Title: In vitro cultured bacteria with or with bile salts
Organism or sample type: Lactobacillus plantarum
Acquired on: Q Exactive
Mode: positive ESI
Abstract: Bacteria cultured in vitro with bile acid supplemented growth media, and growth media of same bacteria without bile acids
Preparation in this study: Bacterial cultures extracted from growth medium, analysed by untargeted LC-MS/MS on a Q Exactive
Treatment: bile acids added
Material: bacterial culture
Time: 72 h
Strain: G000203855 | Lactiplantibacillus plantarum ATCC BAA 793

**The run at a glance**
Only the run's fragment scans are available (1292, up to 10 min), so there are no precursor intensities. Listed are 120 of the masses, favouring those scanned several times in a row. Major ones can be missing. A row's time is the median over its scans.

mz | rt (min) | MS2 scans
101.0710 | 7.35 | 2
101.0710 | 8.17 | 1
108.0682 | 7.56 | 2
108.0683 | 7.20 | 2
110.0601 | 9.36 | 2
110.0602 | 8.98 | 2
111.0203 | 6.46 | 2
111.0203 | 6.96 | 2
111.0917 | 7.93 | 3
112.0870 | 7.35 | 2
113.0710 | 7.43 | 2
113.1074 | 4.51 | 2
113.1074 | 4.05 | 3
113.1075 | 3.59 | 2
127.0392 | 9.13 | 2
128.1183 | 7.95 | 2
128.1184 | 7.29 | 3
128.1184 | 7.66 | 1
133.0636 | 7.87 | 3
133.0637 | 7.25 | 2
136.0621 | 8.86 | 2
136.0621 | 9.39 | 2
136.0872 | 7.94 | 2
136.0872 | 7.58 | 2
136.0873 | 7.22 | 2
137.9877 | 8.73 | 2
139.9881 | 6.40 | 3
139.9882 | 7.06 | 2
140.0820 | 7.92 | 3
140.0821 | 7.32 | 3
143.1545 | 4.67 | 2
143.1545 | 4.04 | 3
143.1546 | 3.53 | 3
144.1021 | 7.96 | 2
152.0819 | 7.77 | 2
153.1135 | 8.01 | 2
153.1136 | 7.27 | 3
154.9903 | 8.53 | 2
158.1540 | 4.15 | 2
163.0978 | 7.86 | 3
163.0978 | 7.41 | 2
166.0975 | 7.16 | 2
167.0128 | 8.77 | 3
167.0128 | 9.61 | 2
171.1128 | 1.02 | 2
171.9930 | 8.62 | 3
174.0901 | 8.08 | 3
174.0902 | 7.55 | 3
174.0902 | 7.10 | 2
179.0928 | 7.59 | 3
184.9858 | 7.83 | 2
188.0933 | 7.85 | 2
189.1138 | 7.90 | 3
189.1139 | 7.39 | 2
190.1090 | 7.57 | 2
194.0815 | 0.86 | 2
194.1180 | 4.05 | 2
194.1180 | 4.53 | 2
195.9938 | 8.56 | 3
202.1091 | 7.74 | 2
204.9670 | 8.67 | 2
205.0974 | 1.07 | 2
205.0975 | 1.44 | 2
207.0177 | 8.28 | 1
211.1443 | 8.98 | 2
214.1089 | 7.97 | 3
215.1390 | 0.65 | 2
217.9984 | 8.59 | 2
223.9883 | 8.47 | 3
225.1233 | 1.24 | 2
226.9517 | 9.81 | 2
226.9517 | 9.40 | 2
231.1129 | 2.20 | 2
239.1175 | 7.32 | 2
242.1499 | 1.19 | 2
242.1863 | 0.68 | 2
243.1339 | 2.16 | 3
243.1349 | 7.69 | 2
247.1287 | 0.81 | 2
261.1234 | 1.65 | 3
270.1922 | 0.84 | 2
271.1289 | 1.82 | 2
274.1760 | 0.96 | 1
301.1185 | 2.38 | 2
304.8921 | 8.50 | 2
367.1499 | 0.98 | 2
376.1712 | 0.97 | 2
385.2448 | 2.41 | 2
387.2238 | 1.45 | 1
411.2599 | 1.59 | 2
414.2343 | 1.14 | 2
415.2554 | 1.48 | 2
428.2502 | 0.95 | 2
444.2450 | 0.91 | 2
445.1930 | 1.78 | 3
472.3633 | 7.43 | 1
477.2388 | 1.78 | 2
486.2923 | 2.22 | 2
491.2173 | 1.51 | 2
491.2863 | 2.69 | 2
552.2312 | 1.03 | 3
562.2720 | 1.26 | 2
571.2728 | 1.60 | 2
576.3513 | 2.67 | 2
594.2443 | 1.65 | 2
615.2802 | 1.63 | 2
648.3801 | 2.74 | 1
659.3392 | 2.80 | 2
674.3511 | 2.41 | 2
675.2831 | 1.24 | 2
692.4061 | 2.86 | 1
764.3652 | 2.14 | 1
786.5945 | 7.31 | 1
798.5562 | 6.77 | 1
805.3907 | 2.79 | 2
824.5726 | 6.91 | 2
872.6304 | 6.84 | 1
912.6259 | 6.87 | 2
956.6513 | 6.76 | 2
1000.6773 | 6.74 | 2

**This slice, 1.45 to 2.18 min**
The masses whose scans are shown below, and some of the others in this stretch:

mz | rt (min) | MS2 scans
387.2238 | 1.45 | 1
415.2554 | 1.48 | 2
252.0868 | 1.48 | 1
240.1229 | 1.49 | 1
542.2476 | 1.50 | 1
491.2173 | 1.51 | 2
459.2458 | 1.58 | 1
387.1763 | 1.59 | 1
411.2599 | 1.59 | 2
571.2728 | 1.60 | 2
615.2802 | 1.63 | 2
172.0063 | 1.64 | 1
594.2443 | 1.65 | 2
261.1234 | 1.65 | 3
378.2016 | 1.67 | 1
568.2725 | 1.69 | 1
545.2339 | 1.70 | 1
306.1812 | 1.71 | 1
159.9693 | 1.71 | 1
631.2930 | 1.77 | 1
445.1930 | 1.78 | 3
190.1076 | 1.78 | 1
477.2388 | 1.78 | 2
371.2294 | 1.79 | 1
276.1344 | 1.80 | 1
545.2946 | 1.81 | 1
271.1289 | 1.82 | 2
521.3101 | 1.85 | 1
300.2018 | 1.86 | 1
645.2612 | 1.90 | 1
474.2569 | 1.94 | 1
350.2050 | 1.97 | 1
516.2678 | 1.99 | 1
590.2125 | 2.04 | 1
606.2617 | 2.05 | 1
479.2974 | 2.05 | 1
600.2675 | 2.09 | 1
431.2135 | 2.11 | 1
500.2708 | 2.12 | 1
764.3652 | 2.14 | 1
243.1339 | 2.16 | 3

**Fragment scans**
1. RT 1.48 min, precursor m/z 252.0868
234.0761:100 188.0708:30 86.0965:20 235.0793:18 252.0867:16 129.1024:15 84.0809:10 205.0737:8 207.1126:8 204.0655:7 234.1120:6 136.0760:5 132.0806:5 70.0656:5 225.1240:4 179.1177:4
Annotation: C12H14NO5+; most likely C12H13NO5 as [M+H]+. No structure assigned. (p = 0.88).
Ranked candidates for C12H13NO5 [M+H]+: 2,3-bis(hydroxymethyl)-5-methoxy-1-methylindole-4,7-dione, COC1=CC(=O)c2c(c(CO)c(CO)n2C)C1=O (0.10); 2-(1,3-benzoxazol-2-yl)-5-(hydroxymethyl)oxolane-3,4-diol, OCC1OC(c2nc3ccccc3o2)C(O)C1O (0.04); not listed (0.86)
Peak formulas, by exact mass: m/z 70.0656 C4H8N+ (C8H6O5 lost); m/z 84.0809 C5H10N+ (C7H4O5 lost); m/z 132.0806 C9H10N+ (C3H4O5 lost); m/z 136.0760 C8H10NO+ (C4H4O4 lost); m/z 188.0708 C11H10NO2+ (CH2O2 + H2O lost); m/z 204.0655 C11H10NO3+ (CH4O2 lost); m/z 234.0761 C12H12NO4+ (H2O lost); m/z 252.0867 C12H14NO5+ (precursor)

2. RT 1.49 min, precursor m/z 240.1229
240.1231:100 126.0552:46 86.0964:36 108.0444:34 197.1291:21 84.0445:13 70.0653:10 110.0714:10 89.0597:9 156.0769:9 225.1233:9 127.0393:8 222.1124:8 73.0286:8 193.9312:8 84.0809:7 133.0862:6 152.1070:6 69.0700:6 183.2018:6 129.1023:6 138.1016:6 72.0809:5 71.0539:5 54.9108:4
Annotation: Composition C12H18NO4+; not identified further. (p = 0.93).
Peak formulas, by exact mass: m/z 69.0700 C5H9+ (C7H9NO4 lost); m/z 70.0653 C4H8N+ (C8H10O4 lost); m/z 72.0809 C4H10N+ (C8H8O4 lost); m/z 73.0286 C3H5O2+ (C9H13NO2 lost); m/z 84.0445 C4H6NO+ (C8H12O3 lost); m/z 84.0809 C5H10N+ (C7H8O4 lost); m/z 86.0964 C5H12N+ (C7H6O4 lost); m/z 89.0597 C4H9O2+ (C8H9NO2 lost); m/z 108.0444 C6H6NO+ (C6H12O3 lost); m/z 126.0552 C6H8NO2+ (C6H10O2 lost); m/z 127.0393 C6H7O3+ (C6H11NO lost); m/z 133.0862 C6H13O3+ (C6H5NO lost); m/z 152.1070 C9H14NO+ (C3H4O3 lost); m/z 222.1124 C12H16NO3+ (H2O lost); m/z 240.1231 C12H18NO4+ (precursor)

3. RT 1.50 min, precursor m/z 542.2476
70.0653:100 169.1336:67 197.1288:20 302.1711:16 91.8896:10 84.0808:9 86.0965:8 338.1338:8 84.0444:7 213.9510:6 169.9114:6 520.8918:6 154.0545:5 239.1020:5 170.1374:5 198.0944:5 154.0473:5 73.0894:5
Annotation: C23H36N5O10+; most likely C23H35N5O10 as [M+H]+. No structure assigned. (p = 0.91).
Ranked candidates for C23H35N5O10 [M+H]+: CC(C)C(NC(=O)C1CCCN1C(=O)C(CCC(=O)O)NC(=O)C1CCC(=O)N1)C(=O)NC(CO)C(=O)O (in silico) (0.19); not listed (0.81)
Peak formulas, by exact mass: m/z 70.0653 C4H8N+; m/z 84.0444 C4H6NO+; m/z 84.0808 C5H10N+; m/z 86.0965 C5H12N+; m/z 169.1336 C9H17N2O+; m/z 197.1288 C10H17N2O2+; m/z 239.1020 C11H15N2O4+; m/z 302.1711 C13H24N3O5+

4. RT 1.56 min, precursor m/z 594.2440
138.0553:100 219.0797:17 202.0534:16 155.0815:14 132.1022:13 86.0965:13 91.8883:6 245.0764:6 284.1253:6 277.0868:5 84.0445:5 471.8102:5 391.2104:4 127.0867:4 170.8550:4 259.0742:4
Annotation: C23H40N5O11S+; most likely C23H39N5O11S as [M+H]+. No structure assigned. (p = 0.90).
Peak formulas, by exact mass: m/z 84.0445 C4H6NO+; m/z 86.0965 C5H12N+; m/z 127.0867 C6H11N2O+; m/z 132.1022 C6H14NO2+; m/z 138.0553 C7H8NO2+; m/z 155.0815 C7H11N2O2+; m/z 202.0534 C8H12NO3S+; m/z 245.0764 C9H13N2O6+

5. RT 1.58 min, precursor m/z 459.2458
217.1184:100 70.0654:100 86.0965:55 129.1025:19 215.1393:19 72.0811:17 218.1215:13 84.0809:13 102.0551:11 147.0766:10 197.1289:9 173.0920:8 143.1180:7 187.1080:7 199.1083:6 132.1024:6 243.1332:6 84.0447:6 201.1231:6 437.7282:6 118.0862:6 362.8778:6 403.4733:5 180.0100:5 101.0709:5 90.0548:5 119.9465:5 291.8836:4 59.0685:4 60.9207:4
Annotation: C20H35N4O8+; most likely C20H34N4O8 as [M+H]+. No structure assigned. (p = 0.94).
Ranked candidates for C20H34N4O8 [M+H]+: CCC(C)C(NC(=O)C(N)CCC(=O)O)C(=O)N1CCCC1C(=O)NC(C(=O)O)C(C)O (in silico) (0.16); not listed (0.84)
Peak formulas, by exact mass: m/z 70.0654 C4H8N+; m/z 72.0811 C4H10N+; m/z 84.0447 C4H6NO+; m/z 84.0809 C5H10N+; m/z 86.0965 C5H12N+; m/z 90.0548 C3H8NO2+; m/z 101.0709 C4H9N2O+; m/z 102.0551 C4H8NO2+; m/z 118.0862 C5H12NO2+; m/z 129.1025 C6H13N2O+; m/z 132.1024 C6H14NO2+; m/z 143.1180 C7H15N2O+; m/z 147.0766 C5H11N2O3+; m/z 173.0920 C7H13N2O3+; m/z 187.1080 C8H15N2O3+; m/z 197.1289 C10H17N2O2+; m/z 199.1083 C9H15N2O3+; m/z 201.1231 C9H17N2O3+; m/z 215.1393 C10H19N2O3+; m/z 217.1184 C9H17N2O4+; m/z 243.1332 C11H19N2O4+

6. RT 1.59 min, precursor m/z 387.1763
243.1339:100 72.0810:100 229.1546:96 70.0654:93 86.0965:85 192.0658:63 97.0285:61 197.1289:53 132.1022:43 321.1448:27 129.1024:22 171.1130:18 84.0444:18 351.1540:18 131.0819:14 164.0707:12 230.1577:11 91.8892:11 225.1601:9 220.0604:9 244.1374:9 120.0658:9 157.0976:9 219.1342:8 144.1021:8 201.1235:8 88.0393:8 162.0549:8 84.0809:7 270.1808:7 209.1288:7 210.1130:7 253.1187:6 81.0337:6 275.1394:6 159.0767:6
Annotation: Formula C17H26N2O8 ([M+H]+), rings plus double bonds: 6. No structure assigned.
Peak formulas, by exact mass: m/z 70.0654 C4H8N+; m/z 72.0810 C4H10N+; m/z 81.0337 C5H5O+; m/z 84.0444 C4H6NO+; m/z 84.0809 C5H10N+; m/z 86.0965 C5H12N+; m/z 88.0393 C3H6NO2+; m/z 97.0285 C5H5O2+; m/z 120.0658 C4H10NO3+; m/z 129.1024 C6H13N2O+; m/z 131.0819 C5H11N2O2+; m/z 132.1022 C6H14NO2+; m/z 144.1021 C7H14NO2+; m/z 157.0976 C7H13N2O2+; m/z 159.0767 C6H11N2O3+; m/z 162.0549 C9H8NO2+; m/z 164.0707 C9H10NO2+; m/z 171.1130 C8H15N2O2+; m/z 192.0658 C10H10NO3+ (C7H17NO5 lost); m/z 197.1289 C10H17N2O2+ (C7H10O6 lost); m/z 201.1235 C9H17N2O3+ (C8H10O5 lost); m/z 209.1288 C11H17N2O2+ (C6H10O6 lost); m/z 210.1130 C11H16NO3+ (C6H11NO5 lost); m/z 219.1342 C9H19N2O4+ (C8H8O4 lost); m/z 225.1601 C12H21N2O2+ (C5H6O6 lost); m/z 229.1546 C11H21N2O3+ (C6H6O5 lost); m/z 243.1339 C11H19N2O4+ (C6H8O4 lost); m/z 253.1187 C12H17N2O4+ (C5H10O4 lost); m/z 275.1394 C15H19N2O3+; m/z 321.1448 C16H21N2O5+

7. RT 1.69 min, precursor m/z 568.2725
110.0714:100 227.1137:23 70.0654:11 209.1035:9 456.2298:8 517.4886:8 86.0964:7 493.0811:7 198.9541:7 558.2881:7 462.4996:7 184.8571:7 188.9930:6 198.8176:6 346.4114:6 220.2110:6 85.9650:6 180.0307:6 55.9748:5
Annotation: Small ions: 110.0714 C5H8N3+, 86.0964 C5H12N+, 70.0654 C4H8N+. Often a marker: 110.0714 (histidine immonium); isomers are possible. Formula: undetermined. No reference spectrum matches.

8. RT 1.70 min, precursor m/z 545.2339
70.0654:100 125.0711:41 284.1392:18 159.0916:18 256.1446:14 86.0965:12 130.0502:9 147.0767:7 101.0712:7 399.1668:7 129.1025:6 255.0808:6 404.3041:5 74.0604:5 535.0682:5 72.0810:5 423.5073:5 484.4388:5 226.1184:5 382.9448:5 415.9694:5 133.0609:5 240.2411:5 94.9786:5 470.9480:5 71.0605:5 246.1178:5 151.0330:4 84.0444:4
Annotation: C25H33N6O8+; most likely C25H32N6O8 as [M+H]+. No structure assigned. (p = 0.96).
Ranked candidates for C25H32N6O8 [M+H]+: NC(=O)CCC(NC(=O)C(CC(=O)O)NC(=O)C(Cc1c[nH]c2ccccc12)NC(=O)C1CCCN1)C(=O)O (in silico) (0.22); not listed (0.78)
Peak formulas, by exact mass: m/z 70.0654 C4H8N+; m/z 71.0605 C3H7N2+; m/z 72.0810 C4H10N+; m/z 74.0604 C3H8NO+; m/z 84.0444 C4H6NO+; m/z 86.0965 C5H12N+; m/z 101.0712 C4H9N2O+; m/z 125.0711 C6H9N2O+; m/z 129.1025 C6H13N2O+; m/z 130.0502 C5H8NO3+; m/z 133.0609 C4H9N2O3+; m/z 147.0767 C5H11N2O3+; m/z 159.0916 C10H11N2+; m/z 226.1184 C10H16N3O3+; m/z 255.0808 C19H11O+; m/z 256.1446 C15H18N3O+; m/z 284.1392 C16H18N3O2+; m/z 399.1668 C20H23N4O5+ (C5H10N2O3 lost)

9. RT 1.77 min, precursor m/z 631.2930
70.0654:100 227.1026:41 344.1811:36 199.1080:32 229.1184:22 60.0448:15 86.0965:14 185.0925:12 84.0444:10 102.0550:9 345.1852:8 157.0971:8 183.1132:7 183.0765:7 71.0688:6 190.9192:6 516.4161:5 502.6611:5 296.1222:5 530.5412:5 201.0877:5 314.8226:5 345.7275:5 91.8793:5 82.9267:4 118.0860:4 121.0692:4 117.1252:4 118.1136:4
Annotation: C26H43N6O12+; most likely C26H42N6O12 as [M+H]+. No structure assigned. (p = 0.98).
Peak formulas, by exact mass: m/z 60.0448 C2H6NO+; m/z 70.0654 C4H8N+; m/z 84.0444 C4H6NO+; m/z 86.0965 C5H12N+; m/z 102.0550 C4H8NO2+; m/z 118.0860 C5H12NO2+; m/z 157.0971 C7H13N2O2+; m/z 183.0765 C8H11N2O3+; m/z 183.1132 C9H15N2O2+; m/z 185.0925 C8H13N2O3+; m/z 199.1080 C9H15N2O3+; m/z 227.1026 C10H15N2O4+; m/z 229.1184 C10H17N2O4+; m/z 344.1811 C15H26N3O6+

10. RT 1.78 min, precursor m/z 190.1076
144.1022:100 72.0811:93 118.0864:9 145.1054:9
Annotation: Composition C8H16NO4+; not identified further. (p = 1.00).
Peak formulas, by exact mass: m/z 72.0811 C4H10N+ (C4H6O4 lost); m/z 118.0864 C5H12NO2+ (C3H4O2 lost); m/z 144.1022 C7H14NO2+ (CH2O2 lost)

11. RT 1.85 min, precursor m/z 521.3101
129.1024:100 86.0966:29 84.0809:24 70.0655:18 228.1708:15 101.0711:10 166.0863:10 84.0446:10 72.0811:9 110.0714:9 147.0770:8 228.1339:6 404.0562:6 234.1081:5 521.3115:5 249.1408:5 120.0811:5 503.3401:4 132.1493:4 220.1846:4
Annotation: Small ions: 147.0770 C5H11N2O3+, 129.1024 C6H13N2O+, 110.0714 C5H8N3+, 101.0711 C4H9N2O+, 86.0966 C5H12N+, 84.0809 C5H10N+, 84.0446 C4H6NO+, 72.0811 C4H10N+, 70.0655 C4H8N+. Often a marker: 86.0966 (leucine or isoleucine immonium), 84.0809 (lysine or pipecolate immonium), 70.0655 (proline immonium); isomers are possible. Formula: undetermined. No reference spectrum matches.

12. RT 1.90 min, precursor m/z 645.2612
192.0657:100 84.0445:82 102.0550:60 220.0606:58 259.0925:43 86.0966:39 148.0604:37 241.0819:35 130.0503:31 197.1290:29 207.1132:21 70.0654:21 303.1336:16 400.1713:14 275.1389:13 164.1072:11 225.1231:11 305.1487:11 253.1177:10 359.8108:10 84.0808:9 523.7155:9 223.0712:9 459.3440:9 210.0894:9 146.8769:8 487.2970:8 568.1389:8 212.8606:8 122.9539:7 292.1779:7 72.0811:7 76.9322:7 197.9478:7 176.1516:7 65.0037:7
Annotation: Small ions: 164.1072 C10H14NO+, 148.0604 C5H10NO4+, 130.0503 C5H8NO3+, 102.0550 C4H8NO2+, 86.0966 C5H12N+, 84.0808 C5H10N+, 84.0445 C4H6NO+, 72.0811 C4H10N+, 70.0654 C4H8N+. Often a marker: 86.0966 (leucine or isoleucine immonium), 84.0445 (glutamate or glutamine fragment), 70.0654 (proline immonium); isomers are possible. Formula candidates: C27H41N4O14+ 0.14. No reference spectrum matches.

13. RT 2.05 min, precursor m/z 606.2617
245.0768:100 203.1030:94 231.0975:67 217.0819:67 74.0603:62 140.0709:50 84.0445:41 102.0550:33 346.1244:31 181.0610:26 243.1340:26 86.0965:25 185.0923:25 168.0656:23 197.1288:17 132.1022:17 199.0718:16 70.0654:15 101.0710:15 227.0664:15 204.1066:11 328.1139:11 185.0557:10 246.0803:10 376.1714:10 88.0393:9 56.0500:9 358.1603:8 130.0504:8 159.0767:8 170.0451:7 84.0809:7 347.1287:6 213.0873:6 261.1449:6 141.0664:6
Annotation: C24H40N5O13+; most likely C24H39N5O13 as [M+H]+. No structure assigned. (p = 0.97). Likely class: Carboxylic acids and derivatives.
Peak formulas, by exact mass: m/z 56.0500 C3H6N+; m/z 70.0654 C4H8N+; m/z 74.0603 C3H8NO+; m/z 84.0445 C4H6NO+; m/z 84.0809 C5H10N+; m/z 86.0965 C5H12N+; m/z 88.0393 C3H6NO2+; m/z 101.0710 C4H9N2O+; m/z 102.0550 C4H8NO2+; m/z 130.0504 C5H8NO3+; m/z 132.1022 C6H14NO2+; m/z 140.0709 C7H10NO2+; m/z 141.0664 C6H9N2O2+; m/z 159.0767 C6H11N2O3+; m/z 168.0656 C8H10NO3+; m/z 170.0451 C7H8NO4+; m/z 181.0610 C8H9N2O3+; m/z 185.0557 C7H9N2O4+; m/z 185.0923 C8H13N2O3+; m/z 197.1288 C10H17N2O2+; m/z 199.0718 C8H11N2O4+; m/z 203.1030 C8H15N2O4+; m/z 213.0873 C9H13N2O4+; m/z 217.0819 C8H13N2O5+; m/z 227.0664 C9H11N2O5+; m/z 231.0975 C9H15N2O5+; m/z 243.1340 C11H19N2O4+; m/z 245.0768 C9H13N2O6+; m/z 261.1449 C11H21N2O5+; m/z 328.1139 C13H18N3O7+; m/z 346.1244 C13H20N3O8+; m/z 358.1603 C15H24N3O7+; m/z 376.1714 C15H26N3O8+

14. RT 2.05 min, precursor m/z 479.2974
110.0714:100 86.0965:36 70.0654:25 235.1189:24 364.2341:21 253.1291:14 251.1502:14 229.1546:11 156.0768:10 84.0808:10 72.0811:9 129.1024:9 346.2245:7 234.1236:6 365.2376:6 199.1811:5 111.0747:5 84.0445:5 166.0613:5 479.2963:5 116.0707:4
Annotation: C23H39N6O5+; most likely C23H38N6O5 as [M+H]+. No structure assigned. (p = 0.98).
Peak formulas, by exact mass: m/z 70.0654 C4H8N+; m/z 72.0811 C4H10N+; m/z 84.0445 C4H6NO+; m/z 84.0808 C5H10N+; m/z 86.0965 C5H12N+; m/z 110.0714 C5H8N3+; m/z 116.0707 C5H10NO2+; m/z 129.1024 C6H13N2O+; m/z 156.0768 C6H10N3O2+; m/z 166.0613 C7H8N3O2+; m/z 199.1811 C11H23N2O+; m/z 229.1546 C11H21N2O3+; m/z 234.1236 C12H16N3O2+; m/z 235.1189 C11H15N4O2+; m/z 251.1502 C12H19N4O2+; m/z 253.1291 C11H17N4O3+; m/z 346.2245 C18H28N5O2+ (C5H11NO3 lost); m/z 364.2341 C18H30N5O3+ (C5H9NO2 lost); m/z 479.2963 C23H39N6O5+ (precursor)

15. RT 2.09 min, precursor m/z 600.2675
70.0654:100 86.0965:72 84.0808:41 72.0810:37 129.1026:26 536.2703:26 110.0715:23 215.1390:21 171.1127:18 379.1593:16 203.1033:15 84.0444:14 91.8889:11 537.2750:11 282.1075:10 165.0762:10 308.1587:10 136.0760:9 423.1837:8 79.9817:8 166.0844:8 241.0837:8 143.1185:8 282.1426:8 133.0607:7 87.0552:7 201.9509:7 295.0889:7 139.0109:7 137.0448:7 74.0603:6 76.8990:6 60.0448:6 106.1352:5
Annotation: C24H43N5NaO9S+; most likely C24H43N5O9S as [M+Na]+. No structure assigned. Another ion of the same compound would help confirm this. (p = 0.92).
Peak formulas, by exact mass: m/z 60.0448 C2H6NO+; m/z 70.0654 C4H8N+; m/z 72.0810 C4H10N+; m/z 74.0603 C3H8NO+; m/z 84.0444 C4H6NO+; m/z 84.0808 C5H10N+; m/z 86.0965 C5H12N+; m/z 87.0552 C3H7N2O+; m/z 110.0715 C5H8N3+; m/z 129.1026 C6H13N2O+; m/z 133.0607 C4H9N2O3+; m/z 136.0760 C8H10NO+; m/z 137.0448 C4H9O5+; m/z 139.0109 C3H4N2NaO3+; m/z 143.1185 C7H15N2O+; m/z 166.0844 C7H13NNaO2+; m/z 171.1127 C8H15N2O2+; m/z 203.1033 C8H15N2O4+; m/z 215.1390 C10H19N2O3+; m/z 241.0837 C13H14NaO3+; m/z 282.1426 C11H21N3NaO4+; m/z 295.0889 C8H15N4O8+; m/z 308.1587 C13H23N3NaO4+; m/z 379.1593 C15H24N4NaO6+; m/z 536.2703 C23H39N5NaO8+ (CH4OS lost)

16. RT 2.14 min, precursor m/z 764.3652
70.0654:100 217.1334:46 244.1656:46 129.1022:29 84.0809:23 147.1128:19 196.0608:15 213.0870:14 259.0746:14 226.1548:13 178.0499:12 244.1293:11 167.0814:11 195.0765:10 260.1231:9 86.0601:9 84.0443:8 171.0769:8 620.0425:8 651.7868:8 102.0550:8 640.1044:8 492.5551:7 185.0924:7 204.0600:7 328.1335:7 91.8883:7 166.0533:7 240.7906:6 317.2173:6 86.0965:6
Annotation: C35H54N7O10S+; most likely C35H53N7O10S as [M+H]+. No structure assigned. (p = 0.91). Likely class: Polypeptides.
Ranked candidates for C35H53N7O10S [M+H]+: CS(=O)CCC(NC(=O)C(N)CCC(=O)O)C(=O)N1CCCC1C(=O)NC(Cc1ccccc1)C(=O)N1CCCC1C(=O)NC(CCCCN)C(=O)O (in silico) (0.10); not listed (0.90)
Peak formulas, by exact mass: m/z 70.0654 C4H8N+; m/z 84.0443 C4H6NO+; m/z 84.0809 C5H10N+; m/z 86.0601 C4H8NO+; m/z 86.0965 C5H12N+; m/z 102.0550 C4H8NO2+; m/z 129.1022 C6H13N2O+; m/z 147.1128 C6H15N2O2+; m/z 166.0533 C5H12NO3S+; m/z 167.0814 C8H11N2O2+; m/z 171.0769 C7H11N2O3+; m/z 185.0924 C8H13N2O3+; m/z 195.0765 C9H11N2O3+; m/z 213.0870 C9H13N2O4+; m/z 217.1334 C13H17N2O+; m/z 226.1548 C11H20N3O2+; m/z 244.1293 C10H18N3O4+; m/z 244.1656 C11H22N3O3+

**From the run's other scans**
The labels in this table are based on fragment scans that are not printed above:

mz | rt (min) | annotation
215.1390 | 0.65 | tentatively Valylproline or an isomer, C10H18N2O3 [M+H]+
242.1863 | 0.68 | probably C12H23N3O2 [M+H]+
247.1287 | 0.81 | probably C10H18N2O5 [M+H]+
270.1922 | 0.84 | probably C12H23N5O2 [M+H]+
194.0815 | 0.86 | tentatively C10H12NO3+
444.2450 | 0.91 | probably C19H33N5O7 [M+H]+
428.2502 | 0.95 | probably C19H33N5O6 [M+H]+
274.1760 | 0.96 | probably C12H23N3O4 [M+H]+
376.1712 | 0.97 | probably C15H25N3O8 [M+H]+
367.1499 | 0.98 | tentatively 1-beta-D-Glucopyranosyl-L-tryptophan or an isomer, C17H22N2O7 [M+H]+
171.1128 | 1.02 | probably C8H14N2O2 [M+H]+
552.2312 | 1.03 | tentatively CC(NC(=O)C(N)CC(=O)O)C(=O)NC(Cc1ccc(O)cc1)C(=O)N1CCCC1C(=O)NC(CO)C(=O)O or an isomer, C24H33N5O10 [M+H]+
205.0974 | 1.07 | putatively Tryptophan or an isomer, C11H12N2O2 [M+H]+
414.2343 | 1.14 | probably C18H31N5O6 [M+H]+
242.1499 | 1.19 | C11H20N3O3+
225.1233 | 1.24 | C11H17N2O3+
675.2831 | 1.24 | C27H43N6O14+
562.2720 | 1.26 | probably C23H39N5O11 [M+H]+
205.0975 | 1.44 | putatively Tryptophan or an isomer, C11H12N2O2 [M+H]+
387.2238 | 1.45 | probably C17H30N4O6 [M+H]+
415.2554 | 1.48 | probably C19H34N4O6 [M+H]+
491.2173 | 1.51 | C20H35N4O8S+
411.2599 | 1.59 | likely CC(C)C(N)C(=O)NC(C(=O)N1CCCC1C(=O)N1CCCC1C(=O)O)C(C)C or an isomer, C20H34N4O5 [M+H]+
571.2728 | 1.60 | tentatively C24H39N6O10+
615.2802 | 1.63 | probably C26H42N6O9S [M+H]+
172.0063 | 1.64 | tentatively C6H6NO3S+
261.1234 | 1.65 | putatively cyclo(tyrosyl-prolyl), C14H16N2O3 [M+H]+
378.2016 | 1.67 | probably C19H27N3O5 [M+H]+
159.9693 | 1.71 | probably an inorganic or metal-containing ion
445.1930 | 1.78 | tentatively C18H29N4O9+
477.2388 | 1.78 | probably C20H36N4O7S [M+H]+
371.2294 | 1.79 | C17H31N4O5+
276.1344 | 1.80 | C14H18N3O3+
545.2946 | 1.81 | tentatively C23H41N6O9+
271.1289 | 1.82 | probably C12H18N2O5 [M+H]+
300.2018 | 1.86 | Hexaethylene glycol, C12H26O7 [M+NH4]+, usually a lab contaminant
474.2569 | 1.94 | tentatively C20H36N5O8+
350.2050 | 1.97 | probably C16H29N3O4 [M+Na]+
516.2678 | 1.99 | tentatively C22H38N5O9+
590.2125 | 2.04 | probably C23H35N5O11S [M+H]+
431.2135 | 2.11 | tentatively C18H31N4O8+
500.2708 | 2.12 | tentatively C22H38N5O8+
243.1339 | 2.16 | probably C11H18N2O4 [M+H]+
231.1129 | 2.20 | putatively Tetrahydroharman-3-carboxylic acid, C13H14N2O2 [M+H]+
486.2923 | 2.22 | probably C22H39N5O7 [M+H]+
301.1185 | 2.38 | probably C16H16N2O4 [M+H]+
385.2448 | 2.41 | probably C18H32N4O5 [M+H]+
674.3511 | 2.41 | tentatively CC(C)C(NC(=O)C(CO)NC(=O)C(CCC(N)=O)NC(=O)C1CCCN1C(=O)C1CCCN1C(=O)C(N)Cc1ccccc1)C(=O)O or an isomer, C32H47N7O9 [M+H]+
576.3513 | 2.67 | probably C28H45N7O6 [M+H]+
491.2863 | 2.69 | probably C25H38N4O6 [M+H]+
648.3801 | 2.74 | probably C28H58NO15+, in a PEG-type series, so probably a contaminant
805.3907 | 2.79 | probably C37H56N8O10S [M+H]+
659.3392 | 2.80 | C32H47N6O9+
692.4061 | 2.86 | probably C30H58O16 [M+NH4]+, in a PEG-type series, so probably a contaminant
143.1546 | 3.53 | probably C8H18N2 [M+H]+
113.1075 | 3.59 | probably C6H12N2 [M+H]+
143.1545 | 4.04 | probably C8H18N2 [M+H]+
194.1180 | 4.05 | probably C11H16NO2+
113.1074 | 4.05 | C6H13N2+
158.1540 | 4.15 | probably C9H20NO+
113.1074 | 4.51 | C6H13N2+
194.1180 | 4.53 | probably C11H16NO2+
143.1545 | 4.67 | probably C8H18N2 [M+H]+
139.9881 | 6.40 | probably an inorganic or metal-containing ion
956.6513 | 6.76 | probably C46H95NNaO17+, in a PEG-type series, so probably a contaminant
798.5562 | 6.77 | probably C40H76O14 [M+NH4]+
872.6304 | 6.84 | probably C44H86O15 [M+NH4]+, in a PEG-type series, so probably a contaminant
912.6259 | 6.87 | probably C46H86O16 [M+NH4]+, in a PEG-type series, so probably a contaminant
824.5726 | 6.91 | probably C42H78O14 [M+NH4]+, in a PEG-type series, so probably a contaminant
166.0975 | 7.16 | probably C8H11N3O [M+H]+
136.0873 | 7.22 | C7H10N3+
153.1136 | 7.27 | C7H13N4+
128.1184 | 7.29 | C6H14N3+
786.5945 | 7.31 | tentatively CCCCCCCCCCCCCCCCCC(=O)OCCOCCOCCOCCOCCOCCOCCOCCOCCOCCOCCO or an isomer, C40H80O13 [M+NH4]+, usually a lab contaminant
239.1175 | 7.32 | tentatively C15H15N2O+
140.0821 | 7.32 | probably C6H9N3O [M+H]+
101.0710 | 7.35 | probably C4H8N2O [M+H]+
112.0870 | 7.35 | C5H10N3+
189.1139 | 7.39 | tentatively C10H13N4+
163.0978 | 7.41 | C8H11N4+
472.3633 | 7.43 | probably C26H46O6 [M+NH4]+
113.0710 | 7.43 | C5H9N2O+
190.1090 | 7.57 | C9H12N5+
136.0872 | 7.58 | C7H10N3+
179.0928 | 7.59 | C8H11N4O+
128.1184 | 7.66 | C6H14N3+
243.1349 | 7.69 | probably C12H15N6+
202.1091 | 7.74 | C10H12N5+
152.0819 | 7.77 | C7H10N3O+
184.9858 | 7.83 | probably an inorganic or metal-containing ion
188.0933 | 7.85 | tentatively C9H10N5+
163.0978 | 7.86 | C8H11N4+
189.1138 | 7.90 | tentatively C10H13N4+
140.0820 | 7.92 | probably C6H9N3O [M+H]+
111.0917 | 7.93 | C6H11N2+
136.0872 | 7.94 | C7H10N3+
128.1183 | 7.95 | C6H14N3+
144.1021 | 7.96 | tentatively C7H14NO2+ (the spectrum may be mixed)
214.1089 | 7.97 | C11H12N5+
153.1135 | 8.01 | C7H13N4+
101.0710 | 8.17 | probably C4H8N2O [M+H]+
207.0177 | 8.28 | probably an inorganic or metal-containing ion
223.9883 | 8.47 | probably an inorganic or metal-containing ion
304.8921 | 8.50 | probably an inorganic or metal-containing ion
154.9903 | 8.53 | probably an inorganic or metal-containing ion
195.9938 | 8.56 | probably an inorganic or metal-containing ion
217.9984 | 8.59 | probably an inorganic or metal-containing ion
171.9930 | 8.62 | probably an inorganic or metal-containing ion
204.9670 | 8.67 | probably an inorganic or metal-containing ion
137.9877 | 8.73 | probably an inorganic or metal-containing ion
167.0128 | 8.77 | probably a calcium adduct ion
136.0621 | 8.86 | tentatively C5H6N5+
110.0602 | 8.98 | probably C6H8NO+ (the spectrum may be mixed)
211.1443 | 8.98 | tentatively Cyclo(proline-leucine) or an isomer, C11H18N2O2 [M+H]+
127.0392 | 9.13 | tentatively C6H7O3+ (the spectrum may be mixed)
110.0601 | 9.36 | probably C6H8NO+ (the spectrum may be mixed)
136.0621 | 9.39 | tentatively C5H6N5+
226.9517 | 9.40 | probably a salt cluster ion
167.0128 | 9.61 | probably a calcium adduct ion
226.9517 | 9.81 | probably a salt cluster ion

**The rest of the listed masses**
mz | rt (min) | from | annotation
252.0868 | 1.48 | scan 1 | probably C12H13NO5 [M+H]+
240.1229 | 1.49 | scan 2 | C12H18NO4+
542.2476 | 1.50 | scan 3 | probably C23H35N5O10 [M+H]+
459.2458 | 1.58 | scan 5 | probably C20H34N4O8 [M+H]+
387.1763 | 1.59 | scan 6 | probably C17H26N2O8 [M+H]+
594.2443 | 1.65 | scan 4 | probably C23H39N5O11S [M+H]+
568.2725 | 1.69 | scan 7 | not assigned
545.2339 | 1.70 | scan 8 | probably C25H32N6O8 [M+H]+
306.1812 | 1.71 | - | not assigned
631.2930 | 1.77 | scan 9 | probably C26H42N6O12 [M+H]+
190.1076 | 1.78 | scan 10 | C8H16NO4+
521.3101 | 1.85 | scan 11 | not assigned
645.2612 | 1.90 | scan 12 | not assigned
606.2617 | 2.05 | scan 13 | probably C24H39N5O13 [M+H]+
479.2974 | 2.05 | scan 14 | probably C23H38N6O5 [M+H]+
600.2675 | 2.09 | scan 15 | probably C24H43N5O9S [M+Na]+
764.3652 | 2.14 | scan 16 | probably C35H53N7O10S [M+H]+
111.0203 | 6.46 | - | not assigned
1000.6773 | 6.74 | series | probably a PEG-type polymer or detergent, one of a series 44.026 Da apart in neutral mass
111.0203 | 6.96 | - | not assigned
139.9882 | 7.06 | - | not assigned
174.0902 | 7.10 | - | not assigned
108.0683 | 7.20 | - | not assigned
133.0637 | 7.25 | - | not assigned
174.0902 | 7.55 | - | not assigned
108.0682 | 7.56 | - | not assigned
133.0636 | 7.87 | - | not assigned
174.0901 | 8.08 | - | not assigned